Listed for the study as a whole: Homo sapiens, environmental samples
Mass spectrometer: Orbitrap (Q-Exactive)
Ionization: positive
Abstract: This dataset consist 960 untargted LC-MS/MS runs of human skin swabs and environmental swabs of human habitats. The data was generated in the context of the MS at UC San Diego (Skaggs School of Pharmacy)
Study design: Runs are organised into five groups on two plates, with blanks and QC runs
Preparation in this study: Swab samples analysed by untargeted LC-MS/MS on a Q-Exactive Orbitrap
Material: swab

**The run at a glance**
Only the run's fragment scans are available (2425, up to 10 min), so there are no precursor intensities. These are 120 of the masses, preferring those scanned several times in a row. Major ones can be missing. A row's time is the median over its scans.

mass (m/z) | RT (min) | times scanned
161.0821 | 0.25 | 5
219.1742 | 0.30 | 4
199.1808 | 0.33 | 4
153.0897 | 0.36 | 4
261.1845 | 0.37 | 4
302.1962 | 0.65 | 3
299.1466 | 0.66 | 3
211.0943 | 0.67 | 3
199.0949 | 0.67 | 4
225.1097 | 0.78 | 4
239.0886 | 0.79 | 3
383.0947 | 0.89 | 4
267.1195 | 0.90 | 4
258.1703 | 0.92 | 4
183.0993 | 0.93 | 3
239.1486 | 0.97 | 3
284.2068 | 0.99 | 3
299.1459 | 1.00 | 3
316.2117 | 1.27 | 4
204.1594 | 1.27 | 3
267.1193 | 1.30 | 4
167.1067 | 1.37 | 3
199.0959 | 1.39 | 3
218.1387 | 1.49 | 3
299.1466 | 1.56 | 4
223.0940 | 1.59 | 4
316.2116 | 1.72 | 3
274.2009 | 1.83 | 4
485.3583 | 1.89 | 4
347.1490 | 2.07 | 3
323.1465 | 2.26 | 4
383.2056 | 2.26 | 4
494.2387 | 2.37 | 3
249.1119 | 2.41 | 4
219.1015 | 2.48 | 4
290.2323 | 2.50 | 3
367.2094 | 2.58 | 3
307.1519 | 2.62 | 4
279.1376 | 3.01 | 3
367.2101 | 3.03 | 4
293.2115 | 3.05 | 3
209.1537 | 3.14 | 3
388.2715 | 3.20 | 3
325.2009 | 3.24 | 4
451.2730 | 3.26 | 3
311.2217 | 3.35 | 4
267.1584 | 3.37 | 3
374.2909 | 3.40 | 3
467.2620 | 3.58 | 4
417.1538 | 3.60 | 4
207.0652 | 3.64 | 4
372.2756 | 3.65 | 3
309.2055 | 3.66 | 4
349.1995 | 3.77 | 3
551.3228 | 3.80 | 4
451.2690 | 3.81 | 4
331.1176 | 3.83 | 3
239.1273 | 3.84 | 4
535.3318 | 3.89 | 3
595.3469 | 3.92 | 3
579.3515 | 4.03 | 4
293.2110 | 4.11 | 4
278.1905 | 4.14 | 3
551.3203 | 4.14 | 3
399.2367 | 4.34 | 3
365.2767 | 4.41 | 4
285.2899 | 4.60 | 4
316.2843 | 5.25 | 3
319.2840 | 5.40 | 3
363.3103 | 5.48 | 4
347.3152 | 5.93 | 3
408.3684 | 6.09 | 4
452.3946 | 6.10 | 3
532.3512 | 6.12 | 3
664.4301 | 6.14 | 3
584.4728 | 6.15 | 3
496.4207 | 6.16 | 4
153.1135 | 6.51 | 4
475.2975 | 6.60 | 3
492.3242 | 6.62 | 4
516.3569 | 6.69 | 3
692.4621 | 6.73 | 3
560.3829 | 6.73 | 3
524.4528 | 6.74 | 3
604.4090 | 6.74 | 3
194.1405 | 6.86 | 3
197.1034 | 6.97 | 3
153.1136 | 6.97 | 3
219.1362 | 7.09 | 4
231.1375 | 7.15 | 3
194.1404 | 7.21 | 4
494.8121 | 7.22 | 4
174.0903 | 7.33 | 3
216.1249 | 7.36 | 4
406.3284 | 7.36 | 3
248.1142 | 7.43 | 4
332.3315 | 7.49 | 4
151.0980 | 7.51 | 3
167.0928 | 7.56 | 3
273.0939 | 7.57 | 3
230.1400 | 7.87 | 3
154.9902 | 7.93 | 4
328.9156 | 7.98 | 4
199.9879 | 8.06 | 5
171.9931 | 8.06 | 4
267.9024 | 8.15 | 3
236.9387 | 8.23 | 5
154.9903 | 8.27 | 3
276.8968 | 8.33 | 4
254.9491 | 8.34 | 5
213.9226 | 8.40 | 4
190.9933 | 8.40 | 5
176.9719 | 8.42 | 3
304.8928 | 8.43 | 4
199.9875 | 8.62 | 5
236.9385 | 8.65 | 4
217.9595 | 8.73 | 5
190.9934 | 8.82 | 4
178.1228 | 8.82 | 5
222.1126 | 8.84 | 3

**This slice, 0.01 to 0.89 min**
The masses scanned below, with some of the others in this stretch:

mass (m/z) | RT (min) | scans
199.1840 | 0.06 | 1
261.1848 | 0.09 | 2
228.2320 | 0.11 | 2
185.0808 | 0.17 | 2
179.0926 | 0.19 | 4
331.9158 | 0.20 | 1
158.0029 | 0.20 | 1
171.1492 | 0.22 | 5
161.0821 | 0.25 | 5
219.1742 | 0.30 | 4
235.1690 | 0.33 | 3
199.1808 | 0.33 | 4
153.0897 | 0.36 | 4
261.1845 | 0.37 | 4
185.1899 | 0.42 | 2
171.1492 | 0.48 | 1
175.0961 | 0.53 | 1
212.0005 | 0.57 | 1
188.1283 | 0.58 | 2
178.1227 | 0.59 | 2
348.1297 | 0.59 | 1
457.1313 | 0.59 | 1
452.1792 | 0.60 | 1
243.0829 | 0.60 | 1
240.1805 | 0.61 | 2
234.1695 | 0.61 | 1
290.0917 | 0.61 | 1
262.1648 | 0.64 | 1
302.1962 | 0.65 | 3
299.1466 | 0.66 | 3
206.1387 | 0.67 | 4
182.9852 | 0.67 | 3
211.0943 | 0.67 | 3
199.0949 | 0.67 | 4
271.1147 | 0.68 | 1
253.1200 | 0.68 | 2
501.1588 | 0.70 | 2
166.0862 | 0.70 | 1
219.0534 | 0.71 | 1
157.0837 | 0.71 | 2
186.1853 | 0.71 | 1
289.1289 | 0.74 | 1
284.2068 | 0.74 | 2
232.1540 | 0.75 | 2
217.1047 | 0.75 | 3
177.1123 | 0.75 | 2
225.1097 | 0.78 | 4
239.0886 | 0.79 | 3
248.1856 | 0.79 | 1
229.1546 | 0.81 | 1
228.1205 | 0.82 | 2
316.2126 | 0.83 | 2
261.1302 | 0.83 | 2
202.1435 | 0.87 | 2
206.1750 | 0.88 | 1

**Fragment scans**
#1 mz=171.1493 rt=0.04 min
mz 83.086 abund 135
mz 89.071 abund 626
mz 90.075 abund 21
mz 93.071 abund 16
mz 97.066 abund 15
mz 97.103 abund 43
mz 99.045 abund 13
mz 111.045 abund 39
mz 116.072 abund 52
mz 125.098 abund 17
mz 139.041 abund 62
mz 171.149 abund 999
C9H19N2O+; most likely C9H18N2O as [M+H]+. No structure assigned.
Structure candidates for C9H18N2O [M+H]+, most likely first:
3-Cyclohexyl-1,1-dimethylurea, CN(C)C(=O)NC1CCCCC1 (0.25)
1-Cyclohexyl-3-ethylurea, CCNC(=O)NC1CCCCC1 (0.05)
something else (0.70)
Peak formulas, by exact mass:
171.149 C9H19N2O+ precursor
89.071 C3H9N2O+ (loss of C6H10)
83.086 C6H11+ (loss of C3H8N2O)

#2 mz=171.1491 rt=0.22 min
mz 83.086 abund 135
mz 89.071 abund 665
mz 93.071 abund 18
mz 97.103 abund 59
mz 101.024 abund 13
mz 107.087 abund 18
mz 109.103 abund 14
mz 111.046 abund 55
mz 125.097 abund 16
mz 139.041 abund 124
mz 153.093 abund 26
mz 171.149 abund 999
C9H19N2O+; most likely C9H18N2O as [M+H]+. No structure assigned.
Structure candidates for C9H18N2O [M+H]+, most likely first:
3-Cyclohexyl-1,1-dimethylurea, CN(C)C(=O)NC1CCCCC1 (0.25)
1-Cyclohexyl-3-ethylurea, CCNC(=O)NC1CCCCC1 (0.05)
something else (0.70)
Peak formulas, by exact mass:
171.149 C9H19N2O+ precursor
89.071 C3H9N2O+ (loss of C6H10)
83.086 C6H11+ (loss of C3H8N2O)

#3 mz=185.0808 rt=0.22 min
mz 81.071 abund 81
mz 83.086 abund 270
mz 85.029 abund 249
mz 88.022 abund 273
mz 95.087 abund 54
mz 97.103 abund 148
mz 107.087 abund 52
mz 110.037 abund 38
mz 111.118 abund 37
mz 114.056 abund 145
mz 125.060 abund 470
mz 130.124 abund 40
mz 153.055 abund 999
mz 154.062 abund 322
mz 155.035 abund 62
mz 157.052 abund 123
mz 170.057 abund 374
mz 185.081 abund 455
C9H13O4+; most likely C9H12O4 as [M+H]+. No structure assigned. Class: Phenols.
Peak formulas, by exact mass:
185.081 C9H13O4+ precursor
170.057 C8H10O4+•
155.035 C7H7O4+ (loss of C2H6)
154.062 C8H10O3+•
153.055 C8H9O3+ (loss of CH4O)
125.060 C7H9O2+ (loss of C2H4O2)
85.029 C4H5O2+
83.086 C6H11+

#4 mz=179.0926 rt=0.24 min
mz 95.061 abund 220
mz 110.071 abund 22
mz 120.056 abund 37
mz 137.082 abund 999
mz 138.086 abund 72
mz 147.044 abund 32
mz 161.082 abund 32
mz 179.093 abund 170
The ion is C8H11N4O+.
Peak formulas, by exact mass:
179.093 C8H11N4O+ precursor
137.082 C6H9N4+ (loss of C2H2O)
95.061 C5H7N2+ (loss of C3H4N2O)

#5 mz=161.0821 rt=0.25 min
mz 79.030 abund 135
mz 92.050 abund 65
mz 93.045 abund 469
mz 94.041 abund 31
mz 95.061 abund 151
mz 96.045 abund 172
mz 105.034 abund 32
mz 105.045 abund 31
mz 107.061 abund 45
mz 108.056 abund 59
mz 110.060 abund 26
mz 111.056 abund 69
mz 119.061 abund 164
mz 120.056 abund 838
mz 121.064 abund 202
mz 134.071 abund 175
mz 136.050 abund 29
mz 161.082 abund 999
The ion is C8H9N4+.
Peak formulas, by exact mass:
161.082 C8H9N4+ precursor
134.071 C7H8N3+ (loss of HCN)
121.064 C6H7N3+•
120.056 C6H6N3+ (loss of C2H3N)
119.061 C7H7N2+ (loss of CH2N2)
108.056 C5H6N3+ (loss of C3H3N)
107.061 C6H7N2+ (loss of C2H2N2)
95.061 C5H7N2+ (loss of C3H2N2)
93.045 C5H5N2+ (loss of C3H4N2)
92.050 C6H6N+ (loss of C2H3N3)
79.030 C4H3N2+ (loss of C4H6N2)

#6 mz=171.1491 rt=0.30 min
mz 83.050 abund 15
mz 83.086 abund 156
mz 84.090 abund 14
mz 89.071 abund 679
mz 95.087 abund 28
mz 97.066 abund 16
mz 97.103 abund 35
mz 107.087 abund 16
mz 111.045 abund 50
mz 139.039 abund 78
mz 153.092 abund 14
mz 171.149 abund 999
C9H19N2O+; most likely C9H18N2O as [M+H]+. No structure assigned.
Structure candidates for C9H18N2O [M+H]+, most likely first:
3-Cyclohexyl-1,1-dimethylurea, CN(C)C(=O)NC1CCCCC1 (0.25)
1-Cyclohexyl-3-ethylurea, CCNC(=O)NC1CCCCC1 (0.05)
something else (0.70)
Peak formulas, by exact mass:
171.149 C9H19N2O+ precursor
95.087 C7H11+ (loss of C2H8N2O)
89.071 C3H9N2O+ (loss of C6H10)
83.086 C6H11+ (loss of C3H8N2O)

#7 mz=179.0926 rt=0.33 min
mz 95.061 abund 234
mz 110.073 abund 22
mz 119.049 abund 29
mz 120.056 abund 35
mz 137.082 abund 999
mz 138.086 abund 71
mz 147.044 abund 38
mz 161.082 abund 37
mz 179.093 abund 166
The ion is C8H11N4O+.
Peak formulas, by exact mass:
179.093 C8H11N4O+ precursor
137.082 C6H9N4+ (loss of C2H2O)
95.061 C5H7N2+ (loss of C3H4N2O)

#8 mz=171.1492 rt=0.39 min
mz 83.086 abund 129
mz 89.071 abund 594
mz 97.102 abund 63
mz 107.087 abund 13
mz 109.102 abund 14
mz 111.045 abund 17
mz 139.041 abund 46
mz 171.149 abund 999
C9H19N2O+; most likely C9H18N2O as [M+H]+. No structure assigned.
Structure candidates for C9H18N2O [M+H]+, most likely first:
3-Cyclohexyl-1,1-dimethylurea, CN(C)C(=O)NC1CCCCC1 (0.25)
1-Cyclohexyl-3-ethylurea, CCNC(=O)NC1CCCCC1 (0.05)
something else (0.70)
Peak formulas, by exact mass:
171.149 C9H19N2O+ precursor
97.102 C7H13+ (loss of C2H6N2O)
89.071 C3H9N2O+ (loss of C6H10)
83.086 C6H11+ (loss of C3H8N2O)

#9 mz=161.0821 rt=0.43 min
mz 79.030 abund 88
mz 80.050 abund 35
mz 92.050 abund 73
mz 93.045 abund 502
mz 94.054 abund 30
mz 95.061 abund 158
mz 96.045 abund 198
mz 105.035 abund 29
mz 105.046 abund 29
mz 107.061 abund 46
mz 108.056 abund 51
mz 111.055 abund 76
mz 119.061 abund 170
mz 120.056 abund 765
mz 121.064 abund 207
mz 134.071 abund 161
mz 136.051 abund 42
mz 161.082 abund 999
The ion is C8H9N4+.
Peak formulas, by exact mass:
161.082 C8H9N4+ precursor
134.071 C7H8N3+ (loss of HCN)
121.064 C6H7N3+•
120.056 C6H6N3+ (loss of C2H3N)
119.061 C7H7N2+ (loss of CH2N2)
108.056 C5H6N3+ (loss of C3H3N)
107.061 C6H7N2+ (loss of C2H2N2)
95.061 C5H7N2+ (loss of C3H2N2)
93.045 C5H5N2+ (loss of C3H4N2)
92.050 C6H6N+ (loss of C2H3N3)
80.050 C5H6N+ (loss of C3H3N3)
79.030 C4H3N2+ (loss of C4H6N2)

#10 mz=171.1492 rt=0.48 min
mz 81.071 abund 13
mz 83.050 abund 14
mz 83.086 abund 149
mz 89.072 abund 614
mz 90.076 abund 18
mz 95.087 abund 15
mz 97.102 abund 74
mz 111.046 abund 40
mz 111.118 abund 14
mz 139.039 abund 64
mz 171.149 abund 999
C9H19N2O+; most likely C9H18N2O as [M+H]+. No structure assigned.
Structure candidates for C9H18N2O [M+H]+, most likely first:
3-Cyclohexyl-1,1-dimethylurea, CN(C)C(=O)NC1CCCCC1 (0.25)
1-Cyclohexyl-3-ethylurea, CCNC(=O)NC1CCCCC1 (0.05)
something else (0.70)
Peak formulas, by exact mass:
171.149 C9H19N2O+ precursor
97.102 C7H13+ (loss of C2H6N2O)
89.072 C3H9N2O+ (loss of C6H10)
83.086 C6H11+ (loss of C3H8N2O)

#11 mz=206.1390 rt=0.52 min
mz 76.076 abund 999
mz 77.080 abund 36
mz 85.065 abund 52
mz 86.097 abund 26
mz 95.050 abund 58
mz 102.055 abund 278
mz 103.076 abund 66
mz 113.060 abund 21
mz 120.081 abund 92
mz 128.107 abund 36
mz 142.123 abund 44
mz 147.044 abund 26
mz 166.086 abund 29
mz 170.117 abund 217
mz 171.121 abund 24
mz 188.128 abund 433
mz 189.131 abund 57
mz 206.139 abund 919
Formula C9H19NO4, ion [M+H]+. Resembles Dexpanthenol (CC(C)(CO)C(O)C(=O)NCCCO) but not peak for peak; possibly an isomer. (Lipids and lipid-like molecules > Fatty Acyls).
Peak formulas, by exact mass:
206.139 C9H20NO4+ precursor
188.128 C9H18NO3+ (loss of H2O)
170.117 C9H16NO2+ (loss of 2 H2O)
142.123 C8H16NO+ (loss of CH2O2 + H2O)
113.060 C6H9O2+
103.076 C5H11O2+
102.055 C4H8NO2+
95.050 C6H7O+
85.065 C5H9O+
76.076 C3H10NO+

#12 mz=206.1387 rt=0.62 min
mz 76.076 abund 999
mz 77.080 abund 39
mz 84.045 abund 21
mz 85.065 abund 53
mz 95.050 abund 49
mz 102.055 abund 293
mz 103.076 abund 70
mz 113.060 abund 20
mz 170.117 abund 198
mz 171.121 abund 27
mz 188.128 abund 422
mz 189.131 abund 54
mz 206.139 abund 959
Dexpanthenol, C9H19NO4, [M+H]+, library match (level 2). SMILES CC(C)(CO)C(O)C(=O)NCCCO. Class: Lipids and lipid-like molecules / Fatty Acyls.
Peak formulas, by exact mass:
206.139 C9H20NO4+ precursor
188.128 C9H18NO3+ (loss of H2O)
170.117 C9H16NO2+ (loss of 2 H2O)
113.060 C6H9O2+
103.076 C5H11O2+ (piece *C(O)C(C)(C)CO)
102.055 C4H8NO2+ (piece *C(=O)NCCCO)
95.050 C6H7O+
85.065 C5H9O+
84.045 C4H6NO+
76.076 C3H10NO+

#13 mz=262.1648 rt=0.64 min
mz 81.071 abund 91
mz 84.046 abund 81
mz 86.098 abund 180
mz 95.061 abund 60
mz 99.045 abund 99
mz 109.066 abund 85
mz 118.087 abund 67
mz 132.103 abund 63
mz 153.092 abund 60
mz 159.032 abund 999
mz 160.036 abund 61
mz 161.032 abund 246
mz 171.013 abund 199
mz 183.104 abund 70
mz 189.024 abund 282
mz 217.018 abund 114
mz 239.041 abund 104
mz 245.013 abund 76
The ion is C12H24NO5+. This scan alone may not settle the call. Some main peaks are unassigned, so the spectrum may be mixed.

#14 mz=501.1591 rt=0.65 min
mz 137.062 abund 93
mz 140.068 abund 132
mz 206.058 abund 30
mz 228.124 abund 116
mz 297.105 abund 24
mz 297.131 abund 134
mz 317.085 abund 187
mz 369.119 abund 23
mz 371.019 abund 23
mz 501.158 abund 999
C20H30NaO13+; most likely C20H30O13 as [M+Na]+. No structure assigned.

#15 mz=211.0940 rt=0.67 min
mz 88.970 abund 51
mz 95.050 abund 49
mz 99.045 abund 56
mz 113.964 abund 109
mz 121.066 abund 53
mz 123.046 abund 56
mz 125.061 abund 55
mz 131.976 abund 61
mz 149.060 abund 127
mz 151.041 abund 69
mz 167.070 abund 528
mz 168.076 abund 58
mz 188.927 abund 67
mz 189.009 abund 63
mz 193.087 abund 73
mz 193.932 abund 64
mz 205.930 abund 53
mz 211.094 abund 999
Best ion formula, uncertain: C9H16NaO4+. This scan alone may not settle the call.

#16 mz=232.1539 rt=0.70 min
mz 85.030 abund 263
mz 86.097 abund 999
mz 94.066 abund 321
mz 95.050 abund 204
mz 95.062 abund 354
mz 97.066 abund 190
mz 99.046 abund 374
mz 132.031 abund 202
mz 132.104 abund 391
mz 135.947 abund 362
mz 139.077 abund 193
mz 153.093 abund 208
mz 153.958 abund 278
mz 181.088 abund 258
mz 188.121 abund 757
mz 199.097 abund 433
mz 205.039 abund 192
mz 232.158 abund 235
The ion is C11H22NO4+. Some main peaks are unassigned, so the spectrum may be mixed.

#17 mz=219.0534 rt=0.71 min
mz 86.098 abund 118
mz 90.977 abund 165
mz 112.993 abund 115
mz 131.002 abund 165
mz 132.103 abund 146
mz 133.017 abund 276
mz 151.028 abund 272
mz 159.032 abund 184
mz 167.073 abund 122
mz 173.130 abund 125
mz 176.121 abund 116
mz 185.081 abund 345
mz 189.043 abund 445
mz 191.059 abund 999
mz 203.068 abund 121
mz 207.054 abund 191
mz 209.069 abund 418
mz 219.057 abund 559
Likely iron adduct ion: FeC5H15N4O2+. This scan alone may not settle the call.

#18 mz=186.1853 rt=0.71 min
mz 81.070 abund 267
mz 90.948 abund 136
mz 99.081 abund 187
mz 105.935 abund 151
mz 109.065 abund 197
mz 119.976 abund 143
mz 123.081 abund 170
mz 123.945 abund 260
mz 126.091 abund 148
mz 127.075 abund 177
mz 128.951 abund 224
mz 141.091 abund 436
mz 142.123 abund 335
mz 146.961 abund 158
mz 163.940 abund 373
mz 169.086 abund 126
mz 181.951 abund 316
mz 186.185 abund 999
Reads as inorganic or metal-containing ion. This scan alone may not settle the call.

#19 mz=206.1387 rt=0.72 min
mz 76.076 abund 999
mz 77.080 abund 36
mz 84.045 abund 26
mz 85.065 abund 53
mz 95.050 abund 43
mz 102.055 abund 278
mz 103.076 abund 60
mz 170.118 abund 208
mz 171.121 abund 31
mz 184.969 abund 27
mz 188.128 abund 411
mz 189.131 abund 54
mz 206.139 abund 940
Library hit: Dexpanthenol; C9H19NO4; [M+H]+; CC(C)(CO)C(O)C(=O)NCCCO.
Peak formulas, by exact mass:
206.139 C9H20NO4+ precursor
188.128 C9H18NO3+ (loss of H2O)
170.118 C9H16NO2+ (loss of 2 H2O)
103.076 C5H11O2+ (piece *C(O)C(C)(C)CO)
102.055 C4H8NO2+ (piece *C(=O)NCCCO)
95.050 C6H7O+
85.065 C5H9O+
84.045 C4H6NO+
76.076 C3H10NO+

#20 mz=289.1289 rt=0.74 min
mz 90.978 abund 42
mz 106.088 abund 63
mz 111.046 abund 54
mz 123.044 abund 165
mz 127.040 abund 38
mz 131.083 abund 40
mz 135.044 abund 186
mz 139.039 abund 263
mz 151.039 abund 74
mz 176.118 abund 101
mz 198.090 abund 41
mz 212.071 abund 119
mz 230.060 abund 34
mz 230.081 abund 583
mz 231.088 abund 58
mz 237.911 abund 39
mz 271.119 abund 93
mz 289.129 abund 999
C14H17N4O3+; most likely C14H16N4O3 as [M+H]+. No structure assigned.
Peak formulas, by exact mass:
289.129 C14H17N4O3+ precursor
271.119 C14H15N4O2+ (loss of H2O)
231.088 C11H11N4O2+ (loss of C3H6O)
230.081 C13H12NO3+ (loss of CH5N3)
212.071 C13H10NO2+ (loss of CH7N3O)
176.118 C10H14N3+
151.039 C8H7O3+
139.039 C7H7O3+
135.044 C8H7O2+
123.044 C7H7O2+

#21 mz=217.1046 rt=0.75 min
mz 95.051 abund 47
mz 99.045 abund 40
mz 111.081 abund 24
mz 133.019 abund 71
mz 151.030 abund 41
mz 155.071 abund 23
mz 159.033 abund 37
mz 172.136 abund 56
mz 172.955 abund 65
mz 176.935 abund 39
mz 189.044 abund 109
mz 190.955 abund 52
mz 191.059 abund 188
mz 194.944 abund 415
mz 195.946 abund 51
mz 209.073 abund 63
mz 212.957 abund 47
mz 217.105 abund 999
Reads as inorganic or metal-containing ion. This scan alone may not settle the call.

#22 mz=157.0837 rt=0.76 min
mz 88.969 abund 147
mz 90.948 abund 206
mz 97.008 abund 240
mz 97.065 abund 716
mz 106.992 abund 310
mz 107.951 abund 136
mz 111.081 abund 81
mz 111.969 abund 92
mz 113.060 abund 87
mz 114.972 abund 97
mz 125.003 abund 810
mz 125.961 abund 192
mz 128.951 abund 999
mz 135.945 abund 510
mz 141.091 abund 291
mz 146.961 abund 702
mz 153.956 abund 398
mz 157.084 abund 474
Best ion formula, uncertain: C6H14NaO3+. The call may need more than this one scan. Some main peaks are unassigned, so the spectrum may be mixed.

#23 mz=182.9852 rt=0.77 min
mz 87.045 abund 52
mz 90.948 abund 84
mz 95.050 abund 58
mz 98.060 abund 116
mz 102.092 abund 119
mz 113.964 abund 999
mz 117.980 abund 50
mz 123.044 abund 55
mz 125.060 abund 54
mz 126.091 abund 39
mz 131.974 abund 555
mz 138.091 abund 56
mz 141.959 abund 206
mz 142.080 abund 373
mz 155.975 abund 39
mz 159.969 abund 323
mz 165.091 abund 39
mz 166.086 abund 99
Likely iron adduct ion: FeC5H7N2O2+. This scan alone may not settle the call.

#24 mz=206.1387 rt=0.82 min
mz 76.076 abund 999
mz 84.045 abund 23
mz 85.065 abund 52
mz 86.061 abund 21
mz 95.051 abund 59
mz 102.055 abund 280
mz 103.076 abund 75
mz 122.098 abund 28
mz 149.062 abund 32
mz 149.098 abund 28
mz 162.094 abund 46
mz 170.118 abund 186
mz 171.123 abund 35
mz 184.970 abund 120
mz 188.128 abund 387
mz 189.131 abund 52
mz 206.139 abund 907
Likely Dexpanthenol, CC(C)(CO)C(O)C(=O)NCCCO (C9H19NO4, [M+H]+). Class: Fatty Acyls.
Structure candidates for C9H19NO4 [M+H]+, most likely first:
Dexpanthenol, CC(C)(CO)C(O)C(=O)NCCCO (0.83)
something else (0.17)
Peak formulas, by exact mass:
206.139 C9H20NO4+ precursor
188.128 C9H18NO3+ (loss of H2O)
170.118 C9H16NO2+ (loss of 2 H2O)
103.076 C5H11O2+ (piece *C(O)C(C)(C)CO)
102.055 C4H8NO2+ (piece *C(=O)NCCCO)
85.065 C5H9O+
76.076 C3H10NO+

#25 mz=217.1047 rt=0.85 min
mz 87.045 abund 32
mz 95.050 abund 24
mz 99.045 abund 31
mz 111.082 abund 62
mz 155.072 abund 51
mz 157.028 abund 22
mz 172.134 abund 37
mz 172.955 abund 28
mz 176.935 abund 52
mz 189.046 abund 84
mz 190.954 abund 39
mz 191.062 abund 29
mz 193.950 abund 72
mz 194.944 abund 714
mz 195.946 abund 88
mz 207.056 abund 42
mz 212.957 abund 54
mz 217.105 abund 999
Reads as inorganic or metal-containing ion. This scan alone may not settle the call.

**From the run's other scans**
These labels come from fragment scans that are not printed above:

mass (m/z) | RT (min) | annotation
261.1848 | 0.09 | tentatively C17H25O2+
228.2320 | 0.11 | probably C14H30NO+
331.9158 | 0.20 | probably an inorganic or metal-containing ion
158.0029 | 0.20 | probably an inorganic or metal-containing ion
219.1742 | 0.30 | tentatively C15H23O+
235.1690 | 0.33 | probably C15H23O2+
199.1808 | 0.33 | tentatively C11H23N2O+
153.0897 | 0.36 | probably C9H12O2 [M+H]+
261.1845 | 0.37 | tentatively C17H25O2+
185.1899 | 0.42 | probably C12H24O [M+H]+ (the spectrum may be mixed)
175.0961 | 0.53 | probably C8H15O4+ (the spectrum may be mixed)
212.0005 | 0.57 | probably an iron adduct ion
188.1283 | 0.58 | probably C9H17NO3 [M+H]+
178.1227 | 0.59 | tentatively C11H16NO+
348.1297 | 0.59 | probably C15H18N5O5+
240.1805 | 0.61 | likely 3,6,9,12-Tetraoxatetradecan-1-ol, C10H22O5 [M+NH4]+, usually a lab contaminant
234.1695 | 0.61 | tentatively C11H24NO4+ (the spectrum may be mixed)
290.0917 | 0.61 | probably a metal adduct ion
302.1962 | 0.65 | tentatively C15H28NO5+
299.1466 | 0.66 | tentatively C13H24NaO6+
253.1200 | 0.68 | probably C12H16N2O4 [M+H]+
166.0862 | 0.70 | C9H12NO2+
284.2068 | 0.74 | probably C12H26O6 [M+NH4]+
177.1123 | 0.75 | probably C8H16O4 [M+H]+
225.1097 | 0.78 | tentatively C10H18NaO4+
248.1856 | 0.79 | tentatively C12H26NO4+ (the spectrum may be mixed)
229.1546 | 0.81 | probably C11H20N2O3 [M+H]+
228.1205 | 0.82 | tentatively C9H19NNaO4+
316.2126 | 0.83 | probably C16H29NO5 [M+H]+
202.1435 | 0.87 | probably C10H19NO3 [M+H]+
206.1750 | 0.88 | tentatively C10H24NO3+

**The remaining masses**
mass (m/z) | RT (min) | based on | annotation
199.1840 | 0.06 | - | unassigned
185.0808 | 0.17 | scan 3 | probably C9H12O4 [M+H]+
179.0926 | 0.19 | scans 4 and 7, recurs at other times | C8H11N4O+ (perhaps background, or a peak's tail)
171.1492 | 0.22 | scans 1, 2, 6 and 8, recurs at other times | probably C9H18N2O [M+H]+ (perhaps background, or a peak's tail)
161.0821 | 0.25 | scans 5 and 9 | C8H9N4+
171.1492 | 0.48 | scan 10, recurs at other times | probably C9H18N2O [M+H]+ (perhaps background, or a peak's tail)
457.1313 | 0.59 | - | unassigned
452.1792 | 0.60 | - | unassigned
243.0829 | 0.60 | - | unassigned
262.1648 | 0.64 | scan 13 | probably C12H24NO5+ (the spectrum may be mixed)
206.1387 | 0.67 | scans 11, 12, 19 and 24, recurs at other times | putatively Dexpanthenol, C9H19NO4 [M+H]+ (perhaps background, or a peak's tail)
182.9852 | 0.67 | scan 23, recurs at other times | probably an iron adduct ion (perhaps background, or a peak's tail)
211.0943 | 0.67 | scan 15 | tentatively C9H16NaO4+
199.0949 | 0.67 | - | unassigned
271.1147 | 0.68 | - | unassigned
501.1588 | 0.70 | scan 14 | probably C20H30O13 [M+Na]+
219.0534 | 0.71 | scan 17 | probably an iron adduct ion
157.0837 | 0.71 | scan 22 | tentatively C6H14NaO3+ (the spectrum may be mixed)
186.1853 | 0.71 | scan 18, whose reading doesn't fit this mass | unassigned
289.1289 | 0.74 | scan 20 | probably C14H16N4O3 [M+H]+
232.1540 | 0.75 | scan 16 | probably C11H22NO4+ (the spectrum may be mixed)
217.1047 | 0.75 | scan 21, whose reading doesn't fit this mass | unassigned
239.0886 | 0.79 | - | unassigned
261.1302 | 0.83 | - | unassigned